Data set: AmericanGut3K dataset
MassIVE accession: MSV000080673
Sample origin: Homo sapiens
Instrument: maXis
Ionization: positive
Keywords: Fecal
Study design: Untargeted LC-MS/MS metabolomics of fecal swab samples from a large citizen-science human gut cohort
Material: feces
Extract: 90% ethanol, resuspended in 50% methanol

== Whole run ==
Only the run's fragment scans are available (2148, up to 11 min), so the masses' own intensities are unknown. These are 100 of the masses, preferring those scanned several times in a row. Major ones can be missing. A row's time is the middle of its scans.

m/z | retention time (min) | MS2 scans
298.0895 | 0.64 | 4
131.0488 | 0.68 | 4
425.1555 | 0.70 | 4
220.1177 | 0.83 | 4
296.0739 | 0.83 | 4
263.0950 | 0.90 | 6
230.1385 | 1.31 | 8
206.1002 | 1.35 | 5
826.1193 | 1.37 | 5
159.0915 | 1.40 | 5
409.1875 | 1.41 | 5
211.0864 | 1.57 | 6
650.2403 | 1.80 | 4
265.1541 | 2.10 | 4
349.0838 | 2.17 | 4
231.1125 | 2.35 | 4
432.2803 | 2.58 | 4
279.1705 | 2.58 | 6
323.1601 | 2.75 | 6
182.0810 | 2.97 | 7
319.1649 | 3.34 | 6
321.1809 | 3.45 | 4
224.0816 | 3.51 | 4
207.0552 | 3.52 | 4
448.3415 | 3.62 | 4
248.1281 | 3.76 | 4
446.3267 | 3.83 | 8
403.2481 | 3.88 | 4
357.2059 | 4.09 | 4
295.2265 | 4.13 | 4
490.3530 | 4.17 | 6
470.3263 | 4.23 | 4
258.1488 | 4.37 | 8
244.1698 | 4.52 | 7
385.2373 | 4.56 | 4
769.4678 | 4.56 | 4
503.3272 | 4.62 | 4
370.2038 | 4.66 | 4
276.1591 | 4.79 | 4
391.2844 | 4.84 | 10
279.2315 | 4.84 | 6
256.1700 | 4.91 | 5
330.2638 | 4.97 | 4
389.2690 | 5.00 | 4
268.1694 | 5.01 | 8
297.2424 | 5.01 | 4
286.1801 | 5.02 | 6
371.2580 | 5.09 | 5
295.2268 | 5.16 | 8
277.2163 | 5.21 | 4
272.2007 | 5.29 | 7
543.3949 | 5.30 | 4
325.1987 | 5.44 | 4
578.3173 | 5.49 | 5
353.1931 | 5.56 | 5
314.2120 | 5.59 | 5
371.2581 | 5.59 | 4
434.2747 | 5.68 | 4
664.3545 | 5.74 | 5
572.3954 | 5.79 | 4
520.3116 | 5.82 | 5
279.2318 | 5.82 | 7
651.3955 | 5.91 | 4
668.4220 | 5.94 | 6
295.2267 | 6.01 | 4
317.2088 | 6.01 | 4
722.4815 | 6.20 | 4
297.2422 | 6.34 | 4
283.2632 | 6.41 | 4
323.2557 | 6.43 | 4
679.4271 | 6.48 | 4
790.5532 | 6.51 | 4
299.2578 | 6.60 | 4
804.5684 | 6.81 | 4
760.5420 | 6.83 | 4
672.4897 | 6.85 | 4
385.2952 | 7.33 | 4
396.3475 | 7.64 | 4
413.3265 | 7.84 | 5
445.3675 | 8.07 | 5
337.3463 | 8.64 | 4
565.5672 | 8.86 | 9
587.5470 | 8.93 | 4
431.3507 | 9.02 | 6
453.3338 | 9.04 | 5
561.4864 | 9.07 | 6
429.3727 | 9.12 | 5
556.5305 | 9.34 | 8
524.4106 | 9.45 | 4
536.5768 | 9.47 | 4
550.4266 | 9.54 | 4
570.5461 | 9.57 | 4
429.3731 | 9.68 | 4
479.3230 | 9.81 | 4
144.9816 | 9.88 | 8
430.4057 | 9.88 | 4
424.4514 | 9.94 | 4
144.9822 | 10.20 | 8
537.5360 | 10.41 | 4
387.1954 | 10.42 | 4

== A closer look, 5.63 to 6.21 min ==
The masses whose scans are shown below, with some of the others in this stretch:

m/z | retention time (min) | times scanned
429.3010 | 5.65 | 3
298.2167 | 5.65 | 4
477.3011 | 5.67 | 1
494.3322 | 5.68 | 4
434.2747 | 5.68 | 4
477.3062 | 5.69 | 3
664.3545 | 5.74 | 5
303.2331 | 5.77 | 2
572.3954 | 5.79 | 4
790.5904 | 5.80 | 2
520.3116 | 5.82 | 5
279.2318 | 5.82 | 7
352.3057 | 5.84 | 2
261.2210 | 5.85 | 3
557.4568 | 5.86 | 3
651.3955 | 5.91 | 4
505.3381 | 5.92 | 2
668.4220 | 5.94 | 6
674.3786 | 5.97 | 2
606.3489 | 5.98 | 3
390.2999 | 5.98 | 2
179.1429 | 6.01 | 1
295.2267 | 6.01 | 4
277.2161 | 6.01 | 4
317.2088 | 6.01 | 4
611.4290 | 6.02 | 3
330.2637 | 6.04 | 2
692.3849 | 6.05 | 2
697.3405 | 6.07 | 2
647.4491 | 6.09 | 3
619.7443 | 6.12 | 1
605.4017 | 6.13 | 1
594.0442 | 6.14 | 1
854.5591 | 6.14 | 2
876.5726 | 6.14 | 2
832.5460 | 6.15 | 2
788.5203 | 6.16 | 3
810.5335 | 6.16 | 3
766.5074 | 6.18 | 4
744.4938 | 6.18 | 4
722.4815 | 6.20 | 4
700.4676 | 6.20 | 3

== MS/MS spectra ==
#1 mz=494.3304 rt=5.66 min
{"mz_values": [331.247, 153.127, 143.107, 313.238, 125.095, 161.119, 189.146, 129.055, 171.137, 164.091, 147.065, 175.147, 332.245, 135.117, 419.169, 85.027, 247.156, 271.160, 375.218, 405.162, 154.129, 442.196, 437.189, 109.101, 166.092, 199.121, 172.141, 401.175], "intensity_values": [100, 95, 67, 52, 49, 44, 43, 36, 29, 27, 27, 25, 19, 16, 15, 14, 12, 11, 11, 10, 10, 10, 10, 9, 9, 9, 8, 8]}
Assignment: The ion is C24H48NO9+. (p = 1.00).
Assigned peaks:
109.101 = C8H13+
125.095 = C8H13O+
129.055 = C6H9O3+
135.117 = C10H15+
143.107 = C8H15O2+
147.065 = C6H11O4+
153.127 = C10H17O+
161.119 = C11H15N+•
164.091 = C6H14NO4+
171.137 = C10H19O2+
175.147 = C13H19+
247.156 = C15H21NO2+•
313.238 = C21H31NO+•
331.247 = C18H35O5+

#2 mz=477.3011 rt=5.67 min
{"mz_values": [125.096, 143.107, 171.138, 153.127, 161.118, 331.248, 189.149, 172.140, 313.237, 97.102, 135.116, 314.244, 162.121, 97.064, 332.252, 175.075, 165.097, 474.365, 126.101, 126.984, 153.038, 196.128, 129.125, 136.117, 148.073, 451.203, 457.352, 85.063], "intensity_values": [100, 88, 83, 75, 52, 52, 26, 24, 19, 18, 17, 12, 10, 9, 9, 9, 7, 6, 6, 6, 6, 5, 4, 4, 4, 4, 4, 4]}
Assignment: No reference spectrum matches. No confident formula. Fragments with one fitting formula: 171.138 C10H19O2+, 135.116 C10H15+, 125.096 C8H13O+.

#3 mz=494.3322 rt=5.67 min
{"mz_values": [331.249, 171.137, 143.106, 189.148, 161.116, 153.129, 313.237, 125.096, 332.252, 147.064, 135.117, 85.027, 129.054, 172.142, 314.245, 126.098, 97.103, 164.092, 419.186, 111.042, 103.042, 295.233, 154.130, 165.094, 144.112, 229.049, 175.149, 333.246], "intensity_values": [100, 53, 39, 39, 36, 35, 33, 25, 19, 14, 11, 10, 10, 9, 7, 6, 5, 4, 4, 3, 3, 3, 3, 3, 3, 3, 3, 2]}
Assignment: The ion is C24H48NO9+. (p = 1.00). Class: Fatty Acyls.
Assigned peaks:
85.027 = C4H5O2+
125.096 = C8H13O+
129.054 = C6H9O3+
135.117 = C10H15+
143.106 = C8H15O2+
147.064 = C6H11O4+
161.116 = C8H17O3+
164.092 = C6H14NO4+
171.137 = C10H19O2+
189.148 = C10H21O3+
313.237 = C18H33O4+
331.249 = C21H33NO2+•

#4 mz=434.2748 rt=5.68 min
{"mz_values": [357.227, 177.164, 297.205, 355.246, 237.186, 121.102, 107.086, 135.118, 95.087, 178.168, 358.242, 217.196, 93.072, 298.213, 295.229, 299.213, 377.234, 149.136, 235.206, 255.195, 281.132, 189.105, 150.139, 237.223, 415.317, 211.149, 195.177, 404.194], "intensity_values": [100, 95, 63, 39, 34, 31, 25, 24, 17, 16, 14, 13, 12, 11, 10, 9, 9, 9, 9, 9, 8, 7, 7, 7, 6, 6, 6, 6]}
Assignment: Likely formula C21H36O8 ([M+NH4]+, ion C21H40NO8+). (p = 0.96). Class: Carboxylic acids and derivatives.
Assigned peaks:
107.086 = C8H11+
121.102 = C9H13+
177.164 = C13H21+
255.195 = C15H27O3+
297.205 = C17H29O4+
355.246 = C20H35O5+ (loss of CH5NO3)
357.227 = C19H33O6+ (loss of C2H7NO2)
Chance of each structure for C21H36O8 [M+NH4]+:
[7-acetyloxy-4,4-bis(3-acetyloxypropyl)heptyl] acetate, CC(=O)OCCCC(CCCOC(C)=O)(CCCOC(C)=O)CCCOC(C)=O 0.07
[(2S,3S,4R)-2,3,4-triacetyloxytridecyl] acetate, CCCCCCCCCC(OC(C)=O)C(OC(C)=O)C(COC(C)=O)OC(C)=O 0.05
not listed 0.88

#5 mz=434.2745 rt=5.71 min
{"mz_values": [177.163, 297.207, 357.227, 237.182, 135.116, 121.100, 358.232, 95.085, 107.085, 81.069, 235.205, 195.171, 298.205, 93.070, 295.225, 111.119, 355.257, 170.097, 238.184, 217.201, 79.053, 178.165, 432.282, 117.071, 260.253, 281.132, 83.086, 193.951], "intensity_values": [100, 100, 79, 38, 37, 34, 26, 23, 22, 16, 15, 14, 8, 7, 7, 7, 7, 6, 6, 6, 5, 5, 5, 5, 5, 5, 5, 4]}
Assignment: The ion is C21H40NO8+. (p = 1.00). Class: Carboxylic acids and derivatives.
Assigned peaks:
79.053 = C6H7+
81.069 = C6H9+
83.086 = C6H11+
93.070 = C7H9+
95.085 = C7H11+
107.085 = C8H11+
135.116 = C10H15+
177.163 = C13H21+
235.205 = C16H27O+
297.207 = C20H27NO+•
357.227 = C19H33O6+ (loss of C2H7NO2)

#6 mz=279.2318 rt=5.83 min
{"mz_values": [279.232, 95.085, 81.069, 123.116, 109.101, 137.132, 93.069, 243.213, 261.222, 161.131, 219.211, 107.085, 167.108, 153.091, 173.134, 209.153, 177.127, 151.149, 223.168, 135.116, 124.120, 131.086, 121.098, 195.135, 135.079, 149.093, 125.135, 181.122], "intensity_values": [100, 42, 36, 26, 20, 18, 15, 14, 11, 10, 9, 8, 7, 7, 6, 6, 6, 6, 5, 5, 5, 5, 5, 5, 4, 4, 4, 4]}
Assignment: The ion is C18H31O2+. (p = 1.00). Class: Fatty Acyls.
Assigned peaks:
81.069 = C6H9+
95.085 = C7H11+
107.085 = C8H11+
109.101 = C8H13+
123.116 = C9H15+
131.086 = C10H11+
135.116 = C10H15+
137.132 = C10H17+
151.149 = C11H19+
153.091 = C9H13O2+
177.127 = C12H17O+
181.122 = C11H17O2+ (loss of C7H14)
209.153 = C13H21O2+ (loss of C5H10)
219.211 = C16H27+ (loss of C2H4O2)
279.232 = precursor

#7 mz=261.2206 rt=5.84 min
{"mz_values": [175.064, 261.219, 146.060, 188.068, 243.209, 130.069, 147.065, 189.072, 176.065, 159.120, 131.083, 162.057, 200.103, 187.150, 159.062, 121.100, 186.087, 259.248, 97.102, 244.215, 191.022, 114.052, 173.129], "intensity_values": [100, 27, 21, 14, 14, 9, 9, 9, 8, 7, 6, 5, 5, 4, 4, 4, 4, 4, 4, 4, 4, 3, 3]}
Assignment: The ion is C18H29O+. This ion alone may not settle the call.

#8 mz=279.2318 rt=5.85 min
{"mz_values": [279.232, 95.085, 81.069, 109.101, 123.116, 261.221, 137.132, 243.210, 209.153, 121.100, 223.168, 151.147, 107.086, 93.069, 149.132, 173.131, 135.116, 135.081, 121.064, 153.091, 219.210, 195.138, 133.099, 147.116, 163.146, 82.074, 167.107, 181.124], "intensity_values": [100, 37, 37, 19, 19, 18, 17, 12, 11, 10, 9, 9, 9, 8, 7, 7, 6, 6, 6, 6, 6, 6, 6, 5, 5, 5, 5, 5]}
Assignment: The ion is C18H31O2+. (p = 1.00). Class: Fatty Acyls.
Assigned peaks:
81.069 = C6H9+
93.069 = C7H9+
95.085 = C7H11+
107.086 = C8H11+
109.101 = C8H13+
121.064 = C8H9O+
121.100 = C9H13+
123.116 = C9H15+
135.081 = C9H11O+
135.116 = C10H15+
137.132 = C10H17+
147.116 = C11H15+
149.132 = C11H17+
151.147 = C11H19+
153.091 = C9H13O2+
167.107 = C10H15O2+
195.138 = C12H19O2+ (loss of C6H12)
209.153 = C13H21O2+ (loss of C5H10)
219.210 = C16H27+ (loss of C2H4O2)
223.168 = C14H23O2+ (loss of C4H8)
243.210 = C18H27+ (loss of 2 H2O)
261.221 = C18H29O+ (loss of H2O)
279.232 = precursor

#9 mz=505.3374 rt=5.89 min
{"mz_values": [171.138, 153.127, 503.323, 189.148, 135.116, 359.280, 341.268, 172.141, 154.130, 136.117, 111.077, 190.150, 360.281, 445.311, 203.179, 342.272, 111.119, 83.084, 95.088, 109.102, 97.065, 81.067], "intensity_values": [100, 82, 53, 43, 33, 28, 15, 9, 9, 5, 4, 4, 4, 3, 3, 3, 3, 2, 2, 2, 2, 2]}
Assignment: Best ion formula, uncertain: C26H49O9+. The call may need more than this one scan. (p = 0.55).
Assigned peaks:
135.116 = C10H15+
153.127 = C10H17O+
171.138 = C10H19O2+
189.148 = C10H21O3+
341.268 = C20H37O4+
359.280 = C20H39O5+

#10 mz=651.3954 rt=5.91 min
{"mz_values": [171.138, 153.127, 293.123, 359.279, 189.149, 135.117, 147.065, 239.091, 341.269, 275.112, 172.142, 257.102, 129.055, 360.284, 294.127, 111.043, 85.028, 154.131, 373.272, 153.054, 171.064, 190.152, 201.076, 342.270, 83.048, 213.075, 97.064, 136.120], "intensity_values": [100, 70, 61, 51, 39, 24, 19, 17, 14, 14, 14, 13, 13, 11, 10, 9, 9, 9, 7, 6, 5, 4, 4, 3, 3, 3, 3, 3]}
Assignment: Likely formula C32H58O13 ([M+H]+, ion C32H59O13+). (p = 0.99). Class: Fatty Acyls.
Assigned peaks:
85.028 = C4H5O2+
111.043 = C6H7O2+
129.055 = C6H9O3+
135.117 = C10H15+
147.065 = C6H11O4+
153.054 = C8H9O3+
153.127 = C10H17O+
171.064 = C8H11O4+
171.138 = C10H19O2+
189.149 = C10H21O3+
239.091 = C12H15O5+
257.102 = C12H17O6+
275.112 = C12H19O7+
293.123 = C12H21O8+
341.269 = C20H37O4+
359.279 = C20H39O5+
Chance of each structure for C32H58O13 [M+H]+:
Rha-Rha-C10-C10, CCCCCCCC(CC(=O)O)OC(=O)CC(CCCCCCC)OC1OC(C)C(O)C(O)C1OC1OC(C)C(O)C(O)C1O 0.49
CCCCCCCC(CC(=O)O)OC(=O)CC(CCCCCCC)OC1OC(C)C(O)C(OC2OC(C)C(O)C(O)C2O)C1O 0.08
not listed 0.43

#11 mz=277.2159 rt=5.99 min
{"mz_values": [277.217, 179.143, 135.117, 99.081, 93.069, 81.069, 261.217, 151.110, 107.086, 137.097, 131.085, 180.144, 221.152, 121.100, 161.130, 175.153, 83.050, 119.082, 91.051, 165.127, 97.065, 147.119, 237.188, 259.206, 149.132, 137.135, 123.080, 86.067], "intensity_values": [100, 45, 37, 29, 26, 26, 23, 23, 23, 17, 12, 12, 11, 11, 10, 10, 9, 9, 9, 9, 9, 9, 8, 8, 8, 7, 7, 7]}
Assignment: The ion is C18H29O2+. May be an in-source fragment. (p = 1.00).
Assigned peaks:
81.069 = C6H9+
83.050 = C5H7O+
93.069 = C7H9+
97.065 = C6H9O+
99.081 = C6H11O+
107.086 = C8H11+
121.100 = C9H13+
123.080 = C8H11O+
131.085 = C10H11+
135.117 = C10H15+
149.132 = C11H17+
165.127 = C11H17O+
179.143 = C12H19O+ (loss of C6H10O)
221.152 = C14H21O2+ (loss of C4H8)
259.206 = C18H27O+ (loss of H2O)
277.217 = precursor

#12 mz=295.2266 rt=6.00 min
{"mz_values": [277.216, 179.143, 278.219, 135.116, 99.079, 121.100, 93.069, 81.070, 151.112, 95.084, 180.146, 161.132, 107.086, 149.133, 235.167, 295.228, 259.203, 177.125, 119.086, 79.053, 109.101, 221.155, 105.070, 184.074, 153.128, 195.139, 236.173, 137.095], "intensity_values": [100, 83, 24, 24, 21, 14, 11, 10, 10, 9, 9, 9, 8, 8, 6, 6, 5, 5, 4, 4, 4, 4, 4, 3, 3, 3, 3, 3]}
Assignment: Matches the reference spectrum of FA 18:3;O: C18H30O3, ion [M+H]+. Class: fatty acid.
Assigned peaks:
81.070 = C6H9+
93.069 = C7H9+
95.084 = C7H11+
99.079 = C6H11O+
105.070 = C8H9+
107.086 = C8H11+
109.101 = C8H13+
119.086 = C9H11+
121.100 = C9H13+
135.116 = C10H15+
149.133 = C11H17+
151.112 = C10H15O+
161.132 = C12H17+
179.143 = C12H19O+
277.216 = C18H29O2+ (loss of H2O)
295.228 = precursor

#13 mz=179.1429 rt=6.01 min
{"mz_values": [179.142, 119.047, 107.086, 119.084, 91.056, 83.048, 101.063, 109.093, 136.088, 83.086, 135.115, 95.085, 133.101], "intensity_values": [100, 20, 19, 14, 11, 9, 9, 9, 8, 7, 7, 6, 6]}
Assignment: The ion is C12H19O+. May be an in-source fragment.

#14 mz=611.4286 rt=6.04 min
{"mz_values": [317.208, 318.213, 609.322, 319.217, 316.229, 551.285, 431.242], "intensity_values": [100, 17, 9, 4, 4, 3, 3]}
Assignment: Appears at about the same time as scan 12, and the two masses fit one molecule, C18H30O3, as [M+H]+ there and [2M+Na]+ here. The ion is then C36H60NaO6+.
Assigned peaks:
317.208 = C18H30NaO3+

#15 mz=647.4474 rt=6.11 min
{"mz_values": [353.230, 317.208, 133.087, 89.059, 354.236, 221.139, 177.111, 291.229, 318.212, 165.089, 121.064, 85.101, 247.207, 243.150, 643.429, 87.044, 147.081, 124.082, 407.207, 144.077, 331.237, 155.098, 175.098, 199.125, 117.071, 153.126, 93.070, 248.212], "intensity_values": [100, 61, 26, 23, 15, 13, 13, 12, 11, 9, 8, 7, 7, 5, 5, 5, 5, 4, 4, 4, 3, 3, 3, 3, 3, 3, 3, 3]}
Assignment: Best ion formula, uncertain: C36H64NaO8+. (p = 0.59).
Assigned peaks:
85.101 = C6H13+
87.044 = C4H7O2+
121.064 = C8H9O+
147.081 = C10H11O+
165.089 = C8H14NaO2+
291.229 = C17H32NaO2+
317.208 = C18H30NaO3+
353.230 = C18H34NaO5+

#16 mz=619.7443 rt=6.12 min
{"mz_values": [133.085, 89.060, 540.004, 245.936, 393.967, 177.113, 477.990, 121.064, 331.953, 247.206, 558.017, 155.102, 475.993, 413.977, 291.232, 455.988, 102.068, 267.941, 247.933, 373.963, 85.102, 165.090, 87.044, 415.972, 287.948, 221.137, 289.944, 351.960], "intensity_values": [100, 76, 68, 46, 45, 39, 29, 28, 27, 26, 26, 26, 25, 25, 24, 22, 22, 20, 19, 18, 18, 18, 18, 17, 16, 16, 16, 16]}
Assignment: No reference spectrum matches. No confident formula. Fragments with one fitting formula: 133.085 C6H13O3+, 89.060 C4H9O2+, 87.044 C4H7O2+, 85.102 C6H13+. Often a marker: 133.085 (polyethylene glycol unit), 89.060 (polyethylene glycol unit); isomers are possible.

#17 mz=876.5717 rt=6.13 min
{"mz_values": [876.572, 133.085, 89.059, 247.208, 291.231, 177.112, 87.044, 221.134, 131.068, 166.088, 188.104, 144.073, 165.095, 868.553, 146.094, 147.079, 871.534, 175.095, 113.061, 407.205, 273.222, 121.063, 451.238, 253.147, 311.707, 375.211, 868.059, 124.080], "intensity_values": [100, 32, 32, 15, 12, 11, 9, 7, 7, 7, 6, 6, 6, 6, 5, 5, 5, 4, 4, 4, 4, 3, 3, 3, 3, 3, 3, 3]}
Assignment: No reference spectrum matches. No confident formula. Fragments with one fitting formula: 133.085 C6H13O3+, 89.059 C4H9O2+, 87.044 C4H7O2+. Often a marker: 133.085 (polyethylene glycol unit), 89.059 (polyethylene glycol unit); isomers are possible.

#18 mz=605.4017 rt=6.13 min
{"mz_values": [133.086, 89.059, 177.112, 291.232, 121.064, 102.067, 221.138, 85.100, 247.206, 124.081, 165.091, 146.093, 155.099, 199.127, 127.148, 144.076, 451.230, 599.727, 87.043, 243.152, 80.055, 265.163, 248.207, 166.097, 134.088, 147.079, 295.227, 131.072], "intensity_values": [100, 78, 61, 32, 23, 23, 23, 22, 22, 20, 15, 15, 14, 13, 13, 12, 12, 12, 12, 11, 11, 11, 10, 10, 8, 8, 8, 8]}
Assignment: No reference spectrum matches. No confident formula. Fragments with one fitting formula: 166.097 C8H12N3O+, 144.076 C5H10N3O2+, 133.086 C6H13O3+, 127.148 C9H19+, 89.059 C4H9O2+. Often a marker: 133.086 (polyethylene glycol unit), 89.059 (polyethylene glycol unit); isomers are possible.

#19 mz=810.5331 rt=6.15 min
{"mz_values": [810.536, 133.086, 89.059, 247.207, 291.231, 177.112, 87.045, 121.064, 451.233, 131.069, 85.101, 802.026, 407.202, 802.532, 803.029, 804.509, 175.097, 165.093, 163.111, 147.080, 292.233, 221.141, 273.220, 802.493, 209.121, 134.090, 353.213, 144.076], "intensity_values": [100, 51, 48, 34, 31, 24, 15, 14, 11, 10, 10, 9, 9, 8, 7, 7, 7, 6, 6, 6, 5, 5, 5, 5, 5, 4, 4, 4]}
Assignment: Best ion formula, uncertain: C44H76NO12+. The call may need more than this one scan. (p = 0.61).
Assigned peaks:
85.101 = C6H13+
87.045 = C4H7O2+
121.064 = C8H9O+
131.069 = C6H11O3+
147.080 = C10H11O+
163.111 = C11H15O+
175.097 = C8H15O4+
273.220 = C19H29O+
291.231 = C19H31O2+
451.233 = C24H35O8+
810.536 = precursor
Chance of each structure for C44H72O12 [M+NH4]+:
CCC1CC2CCC(O2)C(C)C(=O)OC(C)CC2CCC(O2)C(C)C(=O)OC(C(C)C)CC2CCC(O2)C(C)C(=O)OC(CC)CC2CCC(O2)C(C)C(=O)O1 0.07
CCC1CC2CCC(O2)C(C)C(=O)OC(C(C)C)CC2CCC(O2)C(C)C(=O)OC(CC)CC2CCC(O2)C(C)C(=O)OC(C)CC2CCC(O2)C(C)C(=O)O1 0.07
Tetranactin, CCC1CC2CCC(O2)C(C)C(=O)OC(CC)CC2CCC(O2)C(C)C(=O)OC(CC)CC2CCC(O2)C(C)C(=O)OC(CC)CC2CCC(O2)C(C)C(=O)O1 0.03
not listed 0.83

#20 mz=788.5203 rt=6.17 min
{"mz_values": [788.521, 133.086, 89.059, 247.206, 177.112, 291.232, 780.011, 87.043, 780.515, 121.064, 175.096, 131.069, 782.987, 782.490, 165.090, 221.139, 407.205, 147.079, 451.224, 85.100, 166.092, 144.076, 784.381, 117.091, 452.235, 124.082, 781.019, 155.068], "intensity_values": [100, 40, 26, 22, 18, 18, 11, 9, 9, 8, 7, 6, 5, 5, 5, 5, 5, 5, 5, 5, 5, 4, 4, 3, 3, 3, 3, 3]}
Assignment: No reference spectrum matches. No confident formula. Fragments with one fitting formula: 144.076 C5H10N3O2+, 133.086 C6H13O3+, 117.091 C6H13O2+, 89.059 C4H9O2+, 87.043 C4H7O2+, 85.100 C6H13+. Often a marker: 133.086 (polyethylene glycol unit), 89.059 (polyethylene glycol unit); isomers are possible.

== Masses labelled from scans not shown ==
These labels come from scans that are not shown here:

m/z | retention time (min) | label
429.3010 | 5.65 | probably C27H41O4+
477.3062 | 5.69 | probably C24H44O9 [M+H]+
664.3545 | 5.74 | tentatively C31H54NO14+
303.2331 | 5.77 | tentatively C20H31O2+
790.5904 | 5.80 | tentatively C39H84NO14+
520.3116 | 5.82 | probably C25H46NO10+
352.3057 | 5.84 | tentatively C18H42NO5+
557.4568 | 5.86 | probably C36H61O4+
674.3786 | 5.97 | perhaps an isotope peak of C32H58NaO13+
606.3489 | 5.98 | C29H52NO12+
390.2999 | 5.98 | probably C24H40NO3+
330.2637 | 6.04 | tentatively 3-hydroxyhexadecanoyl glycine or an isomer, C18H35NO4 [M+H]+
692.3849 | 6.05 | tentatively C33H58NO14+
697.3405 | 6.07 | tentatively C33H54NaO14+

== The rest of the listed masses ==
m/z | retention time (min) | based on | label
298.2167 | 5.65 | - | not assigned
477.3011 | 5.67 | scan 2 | not assigned
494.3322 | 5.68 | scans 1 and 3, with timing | probably [M+NH4]+ of the molecule that gives 477.3062 (C24H44O9)
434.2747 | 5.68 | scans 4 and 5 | probably C21H36O8 [M+NH4]+
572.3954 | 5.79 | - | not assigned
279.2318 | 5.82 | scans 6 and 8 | C18H31O2+
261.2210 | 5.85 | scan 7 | probably C18H29O+
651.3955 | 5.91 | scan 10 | probably C32H58O13 [M+H]+
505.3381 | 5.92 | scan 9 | tentatively C26H49O9+
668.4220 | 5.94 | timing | probably [M+NH4]+ of the molecule that gives 651.3955 (C32H58O13)
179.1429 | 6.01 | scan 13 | probably C12H19O+
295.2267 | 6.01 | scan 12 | putatively FA 18:3;O, C18H30O3 [M+H]+
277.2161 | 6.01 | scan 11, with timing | probably [M+H-H2O]+ of the molecule that gives 295.2267 (putatively FA 18:3;O)
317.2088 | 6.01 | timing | probably [M+Na]+ of the molecule that gives 295.2267 (putatively FA 18:3;O)
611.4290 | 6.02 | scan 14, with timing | probably [2M+Na]+ of the molecule that gives 295.2267 (putatively FA 18:3;O)
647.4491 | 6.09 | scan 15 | tentatively C36H64NaO8+
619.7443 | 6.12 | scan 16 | not assigned
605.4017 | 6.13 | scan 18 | not assigned
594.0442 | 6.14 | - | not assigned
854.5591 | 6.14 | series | likely a PEG-type polymer or detergent, one of a series with steps of C2H4O
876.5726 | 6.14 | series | likely a PEG-type polymer or detergent, one of a series with steps of C2H4O
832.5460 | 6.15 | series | likely a PEG-type polymer or detergent, one of a series with steps of C2H4O
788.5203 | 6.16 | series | likely a PEG-type polymer or detergent, one of a series with steps of C2H4O
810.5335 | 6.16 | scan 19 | tentatively C44H76NO12+, in a PEG-type series, so probably a contaminant
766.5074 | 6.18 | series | likely a PEG-type polymer or detergent, one of a series with steps of C2H4O
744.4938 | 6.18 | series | likely a PEG-type polymer or detergent, one of a series with steps of C2H4O
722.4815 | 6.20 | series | likely a PEG-type polymer or detergent, one of a series with steps of C2H4O
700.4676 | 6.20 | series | likely a PEG-type polymer or detergent, one of a series with steps of C2H4O

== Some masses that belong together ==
- At 5.69 min, 2 masses probably come from one molecule, C24H44O9: 477.3062 [M+H]+ and 494.3322 [M+NH4]+.
- At 5.91 min, 2 masses probably come from one molecule, C32H58O13: 651.3955 [M+H]+ and 668.4220 [M+NH4]+.
- At 6.01 min, 4 masses probably come from one molecule, putatively FA 18:3;O (C18H30O3): 295.2267 [M+H]+, 317.2088 [M+Na]+, 277.2161 [M+H-H2O]+ and 611.4290 [2M+Na]+.